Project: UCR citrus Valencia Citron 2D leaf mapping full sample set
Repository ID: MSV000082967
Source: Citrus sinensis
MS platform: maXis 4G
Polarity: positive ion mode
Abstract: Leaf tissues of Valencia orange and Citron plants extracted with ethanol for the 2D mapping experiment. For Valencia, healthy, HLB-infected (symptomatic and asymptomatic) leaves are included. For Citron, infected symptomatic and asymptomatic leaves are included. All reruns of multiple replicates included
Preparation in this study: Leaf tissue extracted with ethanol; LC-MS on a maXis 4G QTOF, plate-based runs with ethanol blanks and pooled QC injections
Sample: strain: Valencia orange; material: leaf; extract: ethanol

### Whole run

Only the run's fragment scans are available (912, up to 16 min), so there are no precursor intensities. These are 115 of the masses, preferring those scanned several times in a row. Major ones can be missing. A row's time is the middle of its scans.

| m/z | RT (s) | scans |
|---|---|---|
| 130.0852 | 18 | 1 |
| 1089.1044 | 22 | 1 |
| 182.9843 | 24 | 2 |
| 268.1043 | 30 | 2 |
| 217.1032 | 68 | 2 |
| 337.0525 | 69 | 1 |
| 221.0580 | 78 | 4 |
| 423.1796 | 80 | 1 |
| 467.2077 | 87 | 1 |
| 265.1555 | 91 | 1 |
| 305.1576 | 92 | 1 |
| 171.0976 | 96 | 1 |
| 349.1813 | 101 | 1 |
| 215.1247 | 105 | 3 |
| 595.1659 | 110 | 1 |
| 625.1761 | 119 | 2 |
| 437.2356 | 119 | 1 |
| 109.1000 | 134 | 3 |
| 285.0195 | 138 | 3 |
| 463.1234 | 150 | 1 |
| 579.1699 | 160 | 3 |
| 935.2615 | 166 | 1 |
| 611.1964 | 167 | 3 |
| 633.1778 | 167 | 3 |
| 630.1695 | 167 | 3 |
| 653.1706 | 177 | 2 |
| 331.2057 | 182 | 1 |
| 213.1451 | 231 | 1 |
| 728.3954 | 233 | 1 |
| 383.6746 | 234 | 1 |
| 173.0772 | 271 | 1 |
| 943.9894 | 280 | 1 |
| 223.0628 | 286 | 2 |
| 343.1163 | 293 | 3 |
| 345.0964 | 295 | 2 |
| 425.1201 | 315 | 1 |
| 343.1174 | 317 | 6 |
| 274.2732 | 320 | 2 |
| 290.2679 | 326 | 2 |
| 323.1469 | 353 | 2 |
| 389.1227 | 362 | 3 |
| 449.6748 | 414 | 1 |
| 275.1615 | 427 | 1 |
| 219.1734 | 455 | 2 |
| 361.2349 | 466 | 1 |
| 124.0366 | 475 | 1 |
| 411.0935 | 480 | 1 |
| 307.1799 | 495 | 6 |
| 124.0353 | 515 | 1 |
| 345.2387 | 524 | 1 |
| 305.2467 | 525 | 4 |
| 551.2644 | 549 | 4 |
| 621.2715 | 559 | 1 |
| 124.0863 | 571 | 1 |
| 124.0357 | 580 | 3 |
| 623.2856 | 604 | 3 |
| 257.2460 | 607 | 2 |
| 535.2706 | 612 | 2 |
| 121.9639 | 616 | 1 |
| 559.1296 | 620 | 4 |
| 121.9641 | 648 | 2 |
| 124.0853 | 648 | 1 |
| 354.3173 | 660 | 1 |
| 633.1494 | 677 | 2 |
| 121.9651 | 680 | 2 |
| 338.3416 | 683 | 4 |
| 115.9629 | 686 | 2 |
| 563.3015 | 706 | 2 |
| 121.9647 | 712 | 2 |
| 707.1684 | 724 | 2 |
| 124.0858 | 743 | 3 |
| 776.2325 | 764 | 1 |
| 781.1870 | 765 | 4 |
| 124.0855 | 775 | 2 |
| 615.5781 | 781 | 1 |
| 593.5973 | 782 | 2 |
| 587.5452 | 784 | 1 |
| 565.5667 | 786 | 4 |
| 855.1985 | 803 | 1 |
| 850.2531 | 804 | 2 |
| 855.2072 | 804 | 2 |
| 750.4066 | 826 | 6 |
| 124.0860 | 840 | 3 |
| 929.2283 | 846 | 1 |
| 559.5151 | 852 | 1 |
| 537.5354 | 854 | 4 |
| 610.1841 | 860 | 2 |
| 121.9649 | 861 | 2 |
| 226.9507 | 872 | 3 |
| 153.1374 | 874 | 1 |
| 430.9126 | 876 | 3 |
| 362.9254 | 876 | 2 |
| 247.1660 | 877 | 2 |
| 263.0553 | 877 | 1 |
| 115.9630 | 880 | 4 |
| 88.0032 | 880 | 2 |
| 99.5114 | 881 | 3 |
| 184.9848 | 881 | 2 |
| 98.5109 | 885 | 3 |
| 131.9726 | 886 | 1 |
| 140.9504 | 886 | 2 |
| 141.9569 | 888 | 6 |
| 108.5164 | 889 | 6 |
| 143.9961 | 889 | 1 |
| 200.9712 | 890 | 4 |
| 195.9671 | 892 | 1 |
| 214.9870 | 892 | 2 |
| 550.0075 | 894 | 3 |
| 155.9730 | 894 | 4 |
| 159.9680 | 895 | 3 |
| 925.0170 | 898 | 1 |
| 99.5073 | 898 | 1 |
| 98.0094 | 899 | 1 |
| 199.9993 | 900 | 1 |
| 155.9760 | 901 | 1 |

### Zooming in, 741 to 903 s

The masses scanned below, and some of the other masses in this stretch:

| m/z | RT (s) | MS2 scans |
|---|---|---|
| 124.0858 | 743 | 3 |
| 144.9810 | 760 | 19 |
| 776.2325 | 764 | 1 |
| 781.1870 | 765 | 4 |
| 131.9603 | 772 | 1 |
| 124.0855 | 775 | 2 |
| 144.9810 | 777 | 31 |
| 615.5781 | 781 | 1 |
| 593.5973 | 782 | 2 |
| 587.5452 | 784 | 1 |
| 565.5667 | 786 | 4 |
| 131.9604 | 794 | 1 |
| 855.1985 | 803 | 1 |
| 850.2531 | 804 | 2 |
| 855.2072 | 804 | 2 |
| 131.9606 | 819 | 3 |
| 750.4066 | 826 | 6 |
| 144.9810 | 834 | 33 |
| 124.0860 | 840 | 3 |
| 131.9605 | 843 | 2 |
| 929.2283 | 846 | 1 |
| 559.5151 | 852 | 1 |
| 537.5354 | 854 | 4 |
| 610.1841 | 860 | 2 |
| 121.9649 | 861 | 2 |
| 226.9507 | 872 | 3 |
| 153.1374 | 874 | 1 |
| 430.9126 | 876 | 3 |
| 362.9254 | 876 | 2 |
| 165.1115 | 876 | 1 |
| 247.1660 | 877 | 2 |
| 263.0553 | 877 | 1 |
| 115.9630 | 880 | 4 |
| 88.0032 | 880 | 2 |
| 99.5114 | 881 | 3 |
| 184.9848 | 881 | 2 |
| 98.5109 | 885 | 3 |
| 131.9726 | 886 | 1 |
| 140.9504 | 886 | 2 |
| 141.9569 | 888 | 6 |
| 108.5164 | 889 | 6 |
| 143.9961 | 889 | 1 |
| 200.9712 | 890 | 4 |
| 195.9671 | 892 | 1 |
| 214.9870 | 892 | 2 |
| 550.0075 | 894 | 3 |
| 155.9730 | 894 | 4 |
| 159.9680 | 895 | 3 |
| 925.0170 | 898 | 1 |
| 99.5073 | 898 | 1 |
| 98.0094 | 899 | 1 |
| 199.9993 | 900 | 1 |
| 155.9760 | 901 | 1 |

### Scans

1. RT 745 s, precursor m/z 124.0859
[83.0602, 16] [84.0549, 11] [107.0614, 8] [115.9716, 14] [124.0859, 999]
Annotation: Best ion formula, uncertain: C6H10N3+. Estimated probability 0.52.
Peak assignments: 124.0859 = C6H10N3+ precursor; 107.0614 = C6H7N2+; 84.0549 = C3H6N3+; 83.0602 = C4H7N2+

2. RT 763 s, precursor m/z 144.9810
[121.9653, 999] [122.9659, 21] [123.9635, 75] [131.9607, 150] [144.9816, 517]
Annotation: Reads as inorganic or metal-containing ion. Estimated probability 0.80.

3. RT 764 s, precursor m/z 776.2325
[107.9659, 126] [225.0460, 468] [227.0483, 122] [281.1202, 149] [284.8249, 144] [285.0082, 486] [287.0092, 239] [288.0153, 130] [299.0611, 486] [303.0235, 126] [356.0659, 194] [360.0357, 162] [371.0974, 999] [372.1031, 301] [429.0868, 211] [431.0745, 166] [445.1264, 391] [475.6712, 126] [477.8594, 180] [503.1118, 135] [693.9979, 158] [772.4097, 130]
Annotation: Reads as siloxane background ion. This scan alone may not settle the call. Estimated probability 0.93.

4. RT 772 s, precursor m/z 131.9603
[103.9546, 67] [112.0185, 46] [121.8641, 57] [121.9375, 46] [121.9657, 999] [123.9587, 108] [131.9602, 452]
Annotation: Reads as inorganic or metal-containing ion. Estimated probability 0.80.

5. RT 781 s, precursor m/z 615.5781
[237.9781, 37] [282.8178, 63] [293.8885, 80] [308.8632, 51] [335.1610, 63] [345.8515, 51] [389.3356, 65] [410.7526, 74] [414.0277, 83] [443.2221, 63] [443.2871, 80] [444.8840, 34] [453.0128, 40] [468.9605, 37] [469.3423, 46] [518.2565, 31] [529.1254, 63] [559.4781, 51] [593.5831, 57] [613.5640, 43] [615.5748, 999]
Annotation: Best ion formula, uncertain: C38H76N2NaO2+. Another ion of the same compound would help confirm this.

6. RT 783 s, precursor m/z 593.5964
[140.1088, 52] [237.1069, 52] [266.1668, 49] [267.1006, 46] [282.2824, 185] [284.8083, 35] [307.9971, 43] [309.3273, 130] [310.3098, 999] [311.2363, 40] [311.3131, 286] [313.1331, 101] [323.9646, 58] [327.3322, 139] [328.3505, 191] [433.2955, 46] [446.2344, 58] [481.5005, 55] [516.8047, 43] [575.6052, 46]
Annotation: C38H77N2O2+; most likely C38H76N2O2 as [M+H]+. No structure assigned. This scan alone may not settle the call. Estimated probability 0.71.
Chance of each structure for C38H76N2O2 [M+H]+: CCCCCCCCCCCCCCCCCC(=O)NCCNC(=O)CCCCCCCCCCCCCCCCC 0.32; CC(C)CCCCCCCCCCCCCCC(=O)NCCNC(=O)CCCCCCCCCCCCCCC(C)C 0.07; CCCCCCCCCCCCCCCC(C)C(=O)NCCNC(=O)C(C)CCCCCCCCCCCCCCC 0.03; something else 0.58
Peak assignments: 481.5005 = C32H65O2+; 310.3098 = C20H40NO+; 309.3273 = C20H41N2+

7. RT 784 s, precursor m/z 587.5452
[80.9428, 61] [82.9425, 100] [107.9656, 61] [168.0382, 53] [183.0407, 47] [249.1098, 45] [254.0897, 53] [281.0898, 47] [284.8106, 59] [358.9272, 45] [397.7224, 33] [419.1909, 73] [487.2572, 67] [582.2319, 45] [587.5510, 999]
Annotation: Best ion formula, uncertain: C36H72N2NaO2+. Another ion of the same compound would help confirm this.

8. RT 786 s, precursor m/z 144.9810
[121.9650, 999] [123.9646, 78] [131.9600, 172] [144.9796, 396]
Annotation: Reads as inorganic or metal-containing ion. Estimated probability 0.80.

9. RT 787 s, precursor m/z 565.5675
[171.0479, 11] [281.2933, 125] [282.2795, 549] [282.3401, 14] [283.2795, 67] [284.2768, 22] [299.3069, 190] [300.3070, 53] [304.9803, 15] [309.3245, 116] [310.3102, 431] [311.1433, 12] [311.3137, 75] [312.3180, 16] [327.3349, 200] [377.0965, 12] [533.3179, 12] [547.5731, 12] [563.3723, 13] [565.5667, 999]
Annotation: Likely N-[2-(hexadecanoylamino)ethyl]octadecanamide, CCCCCCCCCCCCCCCCCC(=O)NCCNC(=O)CCCCCCCCCCCCCCC or a close isomer (C36H72N2O2, [M+H]+). Estimated probability 0.72.
Peak assignments: 565.5667 = C36H73N2O2+ precursor; 327.3349 = C20H43N2O+; 310.3102 = C20H40NO+; 309.3245 = C20H41N2+; 299.3069 = C18H39N2O+; 282.2795 = C18H36NO+; 281.2933 = C18H37N2+

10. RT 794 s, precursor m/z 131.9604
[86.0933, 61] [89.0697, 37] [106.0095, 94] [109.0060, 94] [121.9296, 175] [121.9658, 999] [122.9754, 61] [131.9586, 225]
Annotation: Reads as inorganic or metal-containing ion. This scan alone may not settle the call. Estimated probability 0.57.

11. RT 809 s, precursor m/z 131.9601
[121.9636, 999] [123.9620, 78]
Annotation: Reads as inorganic or metal-containing ion. This scan alone may not settle the call. Estimated probability 0.66.

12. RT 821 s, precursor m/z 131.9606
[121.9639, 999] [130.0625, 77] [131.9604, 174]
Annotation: Reads as inorganic or metal-containing ion. This scan alone may not settle the call. Estimated probability 0.78.

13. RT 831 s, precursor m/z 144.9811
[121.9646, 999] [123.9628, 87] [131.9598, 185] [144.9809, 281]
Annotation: Reads as inorganic or metal-containing ion. Estimated probability 0.80.

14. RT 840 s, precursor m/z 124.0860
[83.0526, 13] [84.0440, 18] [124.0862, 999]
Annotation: Ion formula C6H10N3+; adduct and structure open. This scan alone may not settle the call.

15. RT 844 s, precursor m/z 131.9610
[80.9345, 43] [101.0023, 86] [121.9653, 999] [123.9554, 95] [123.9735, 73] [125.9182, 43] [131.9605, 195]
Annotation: Reads as inorganic or metal-containing ion. This scan alone may not settle the call. Estimated probability 0.76.

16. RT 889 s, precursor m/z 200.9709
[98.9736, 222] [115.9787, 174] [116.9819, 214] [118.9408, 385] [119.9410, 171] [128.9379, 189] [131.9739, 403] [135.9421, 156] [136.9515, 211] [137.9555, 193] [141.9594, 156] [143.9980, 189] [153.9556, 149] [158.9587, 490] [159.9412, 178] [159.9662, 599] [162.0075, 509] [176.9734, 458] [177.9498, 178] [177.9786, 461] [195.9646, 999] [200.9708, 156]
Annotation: Best ion formula, uncertain: C9H3ClNaO2+. This scan alone may not settle the call. Some main peaks are unassigned, so the spectrum may be mixed.

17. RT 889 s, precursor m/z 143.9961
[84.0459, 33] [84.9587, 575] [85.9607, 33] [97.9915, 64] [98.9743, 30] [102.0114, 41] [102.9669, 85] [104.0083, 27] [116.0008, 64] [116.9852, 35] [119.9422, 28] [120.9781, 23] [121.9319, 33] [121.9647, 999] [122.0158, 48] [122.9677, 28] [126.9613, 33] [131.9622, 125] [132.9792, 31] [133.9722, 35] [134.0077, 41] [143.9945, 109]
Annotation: Reads as inorganic or metal-containing ion. Estimated probability 0.80.

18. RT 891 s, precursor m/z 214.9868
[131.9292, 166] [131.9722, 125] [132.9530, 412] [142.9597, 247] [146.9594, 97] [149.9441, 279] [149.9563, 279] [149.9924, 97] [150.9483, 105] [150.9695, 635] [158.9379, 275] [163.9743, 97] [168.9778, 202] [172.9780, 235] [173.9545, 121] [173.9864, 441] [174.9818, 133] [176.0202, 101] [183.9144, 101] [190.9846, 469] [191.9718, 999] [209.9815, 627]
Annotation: Reads as inorganic or metal-containing ion. This scan alone may not settle the call. Estimated probability 0.73.

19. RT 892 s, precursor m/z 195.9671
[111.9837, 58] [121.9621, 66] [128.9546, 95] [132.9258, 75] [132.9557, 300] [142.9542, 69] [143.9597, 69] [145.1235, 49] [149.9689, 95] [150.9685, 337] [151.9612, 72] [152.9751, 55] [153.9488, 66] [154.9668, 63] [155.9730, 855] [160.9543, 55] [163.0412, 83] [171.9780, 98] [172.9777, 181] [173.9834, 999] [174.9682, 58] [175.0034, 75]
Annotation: Reads as inorganic or metal-containing ion. Estimated probability 0.80.

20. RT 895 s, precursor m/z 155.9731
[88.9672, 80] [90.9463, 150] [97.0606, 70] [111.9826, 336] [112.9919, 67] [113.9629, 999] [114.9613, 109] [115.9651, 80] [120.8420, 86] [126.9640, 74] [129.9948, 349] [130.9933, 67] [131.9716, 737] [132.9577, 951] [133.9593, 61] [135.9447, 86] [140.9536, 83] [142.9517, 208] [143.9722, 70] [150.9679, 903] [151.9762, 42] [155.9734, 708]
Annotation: Reads as inorganic or metal-containing ion. Estimated probability 0.80.

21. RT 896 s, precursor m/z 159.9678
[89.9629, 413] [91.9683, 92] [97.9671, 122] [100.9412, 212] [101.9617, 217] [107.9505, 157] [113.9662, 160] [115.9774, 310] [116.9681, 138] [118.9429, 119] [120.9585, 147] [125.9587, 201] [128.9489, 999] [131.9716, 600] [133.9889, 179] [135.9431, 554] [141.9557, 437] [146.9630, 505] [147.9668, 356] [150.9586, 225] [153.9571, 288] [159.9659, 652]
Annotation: Reads as inorganic or metal-containing ion. Estimated probability 0.80.

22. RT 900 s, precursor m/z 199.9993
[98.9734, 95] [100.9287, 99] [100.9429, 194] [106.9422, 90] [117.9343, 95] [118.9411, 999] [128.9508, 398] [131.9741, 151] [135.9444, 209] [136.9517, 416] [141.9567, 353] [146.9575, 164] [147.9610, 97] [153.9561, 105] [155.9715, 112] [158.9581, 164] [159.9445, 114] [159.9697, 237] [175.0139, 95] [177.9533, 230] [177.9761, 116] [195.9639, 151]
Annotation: Precursor loses C2H6O to 153.9561.

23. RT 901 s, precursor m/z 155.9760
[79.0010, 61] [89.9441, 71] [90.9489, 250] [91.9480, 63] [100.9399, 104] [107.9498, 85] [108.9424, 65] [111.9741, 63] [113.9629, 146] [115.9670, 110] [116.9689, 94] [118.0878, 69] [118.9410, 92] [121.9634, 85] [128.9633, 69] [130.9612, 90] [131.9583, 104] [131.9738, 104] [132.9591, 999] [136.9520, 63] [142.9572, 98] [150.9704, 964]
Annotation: Reads as inorganic or metal-containing ion. This scan alone may not settle the call. Estimated probability 0.78.

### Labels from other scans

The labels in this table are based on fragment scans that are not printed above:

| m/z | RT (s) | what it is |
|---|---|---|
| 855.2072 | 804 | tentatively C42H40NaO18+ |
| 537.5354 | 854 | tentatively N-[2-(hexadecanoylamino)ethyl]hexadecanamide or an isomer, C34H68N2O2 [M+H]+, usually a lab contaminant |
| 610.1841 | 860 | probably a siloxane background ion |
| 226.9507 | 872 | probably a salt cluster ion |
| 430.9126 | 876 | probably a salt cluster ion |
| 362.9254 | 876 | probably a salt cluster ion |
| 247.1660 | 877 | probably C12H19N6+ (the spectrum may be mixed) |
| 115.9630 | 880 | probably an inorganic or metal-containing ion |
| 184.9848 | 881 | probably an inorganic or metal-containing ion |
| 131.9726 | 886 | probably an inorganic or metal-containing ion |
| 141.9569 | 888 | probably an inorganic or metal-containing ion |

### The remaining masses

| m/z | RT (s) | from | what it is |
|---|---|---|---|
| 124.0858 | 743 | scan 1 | tentatively C6H10N3+ |
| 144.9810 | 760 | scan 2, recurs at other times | probably an inorganic or metal-containing ion (perhaps background, or a peak's tail) |
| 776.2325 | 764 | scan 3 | probably a siloxane background ion |
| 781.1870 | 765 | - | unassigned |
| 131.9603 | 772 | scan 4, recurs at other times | probably an inorganic or metal-containing ion (perhaps background, or a peak's tail) |
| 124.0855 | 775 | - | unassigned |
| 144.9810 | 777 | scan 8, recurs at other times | probably an inorganic or metal-containing ion (perhaps background, or a peak's tail) |
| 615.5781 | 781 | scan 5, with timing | probably [M+Na]+ of the molecule that gives 593.5973 (C38H76N2O2) |
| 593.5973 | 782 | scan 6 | probably C38H76N2O2 [M+H]+ |
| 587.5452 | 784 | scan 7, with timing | probably [M+Na]+ of the molecule that gives 565.5667 (likely N-[2-(hexadecanoylamino)ethyl]octadecanamide or an isomer), usually a lab contaminant |
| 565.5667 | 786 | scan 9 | likely N-[2-(hexadecanoylamino)ethyl]octadecanamide or an isomer, C36H72N2O2 [M+H]+, usually a lab contaminant |
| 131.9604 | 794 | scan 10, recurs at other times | probably an inorganic or metal-containing ion (perhaps background, or a peak's tail) |
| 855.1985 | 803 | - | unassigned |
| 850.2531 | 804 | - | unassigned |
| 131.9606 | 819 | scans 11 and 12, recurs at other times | probably an inorganic or metal-containing ion (perhaps background, or a peak's tail) |
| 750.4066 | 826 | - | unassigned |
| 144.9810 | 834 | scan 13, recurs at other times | probably an inorganic or metal-containing ion (perhaps background, or a peak's tail) |
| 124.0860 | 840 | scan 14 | probably C6H10N3+ |
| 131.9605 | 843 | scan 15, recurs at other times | probably an inorganic or metal-containing ion (perhaps background, or a peak's tail) |
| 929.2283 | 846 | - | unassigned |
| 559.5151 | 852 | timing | probably [M+Na]+ of the molecule that gives 537.5354 (tentatively N-[2-(hexadecanoylamino)ethyl]hexadecanamide or an isomer), usually a lab contaminant |
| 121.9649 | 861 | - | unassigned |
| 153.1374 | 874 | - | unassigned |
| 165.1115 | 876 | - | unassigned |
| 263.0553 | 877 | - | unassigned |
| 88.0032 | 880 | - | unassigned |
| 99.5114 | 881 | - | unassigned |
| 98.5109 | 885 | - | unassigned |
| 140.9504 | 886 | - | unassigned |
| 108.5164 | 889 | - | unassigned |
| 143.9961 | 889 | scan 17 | probably an inorganic or metal-containing ion |
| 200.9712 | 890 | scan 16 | tentatively C9H3ClNaO2+ (the spectrum may be mixed) |
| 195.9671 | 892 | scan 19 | probably an inorganic or metal-containing ion |
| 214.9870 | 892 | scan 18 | probably an inorganic or metal-containing ion |
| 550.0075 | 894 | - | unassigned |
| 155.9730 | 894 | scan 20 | probably an inorganic or metal-containing ion |
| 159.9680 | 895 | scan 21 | probably an inorganic or metal-containing ion |
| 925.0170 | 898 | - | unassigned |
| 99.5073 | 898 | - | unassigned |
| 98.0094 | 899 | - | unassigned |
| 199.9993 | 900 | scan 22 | unassigned |
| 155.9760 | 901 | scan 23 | probably an inorganic or metal-containing ion |

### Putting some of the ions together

- At 782 s, 2 masses probably come from one molecule, C38H76N2O2: 593.5973 [M+H]+ and 615.5781 [M+Na]+.
- At 786 s, 2 masses probably come from one molecule, likely N-[2-(hexadecanoylamino)ethyl]octadecanamide or an isomer (C36H72N2O2), usually a lab contaminant: 565.5667 [M+H]+ and 587.5452 [M+Na]+.
- At 854 s, 2 masses probably come from one molecule, tentatively N-[2-(hexadecanoylamino)ethyl]hexadecanamide or an isomer (C34H68N2O2), usually a lab contaminant: 537.5354 [M+H]+ and 559.5151 [M+Na]+.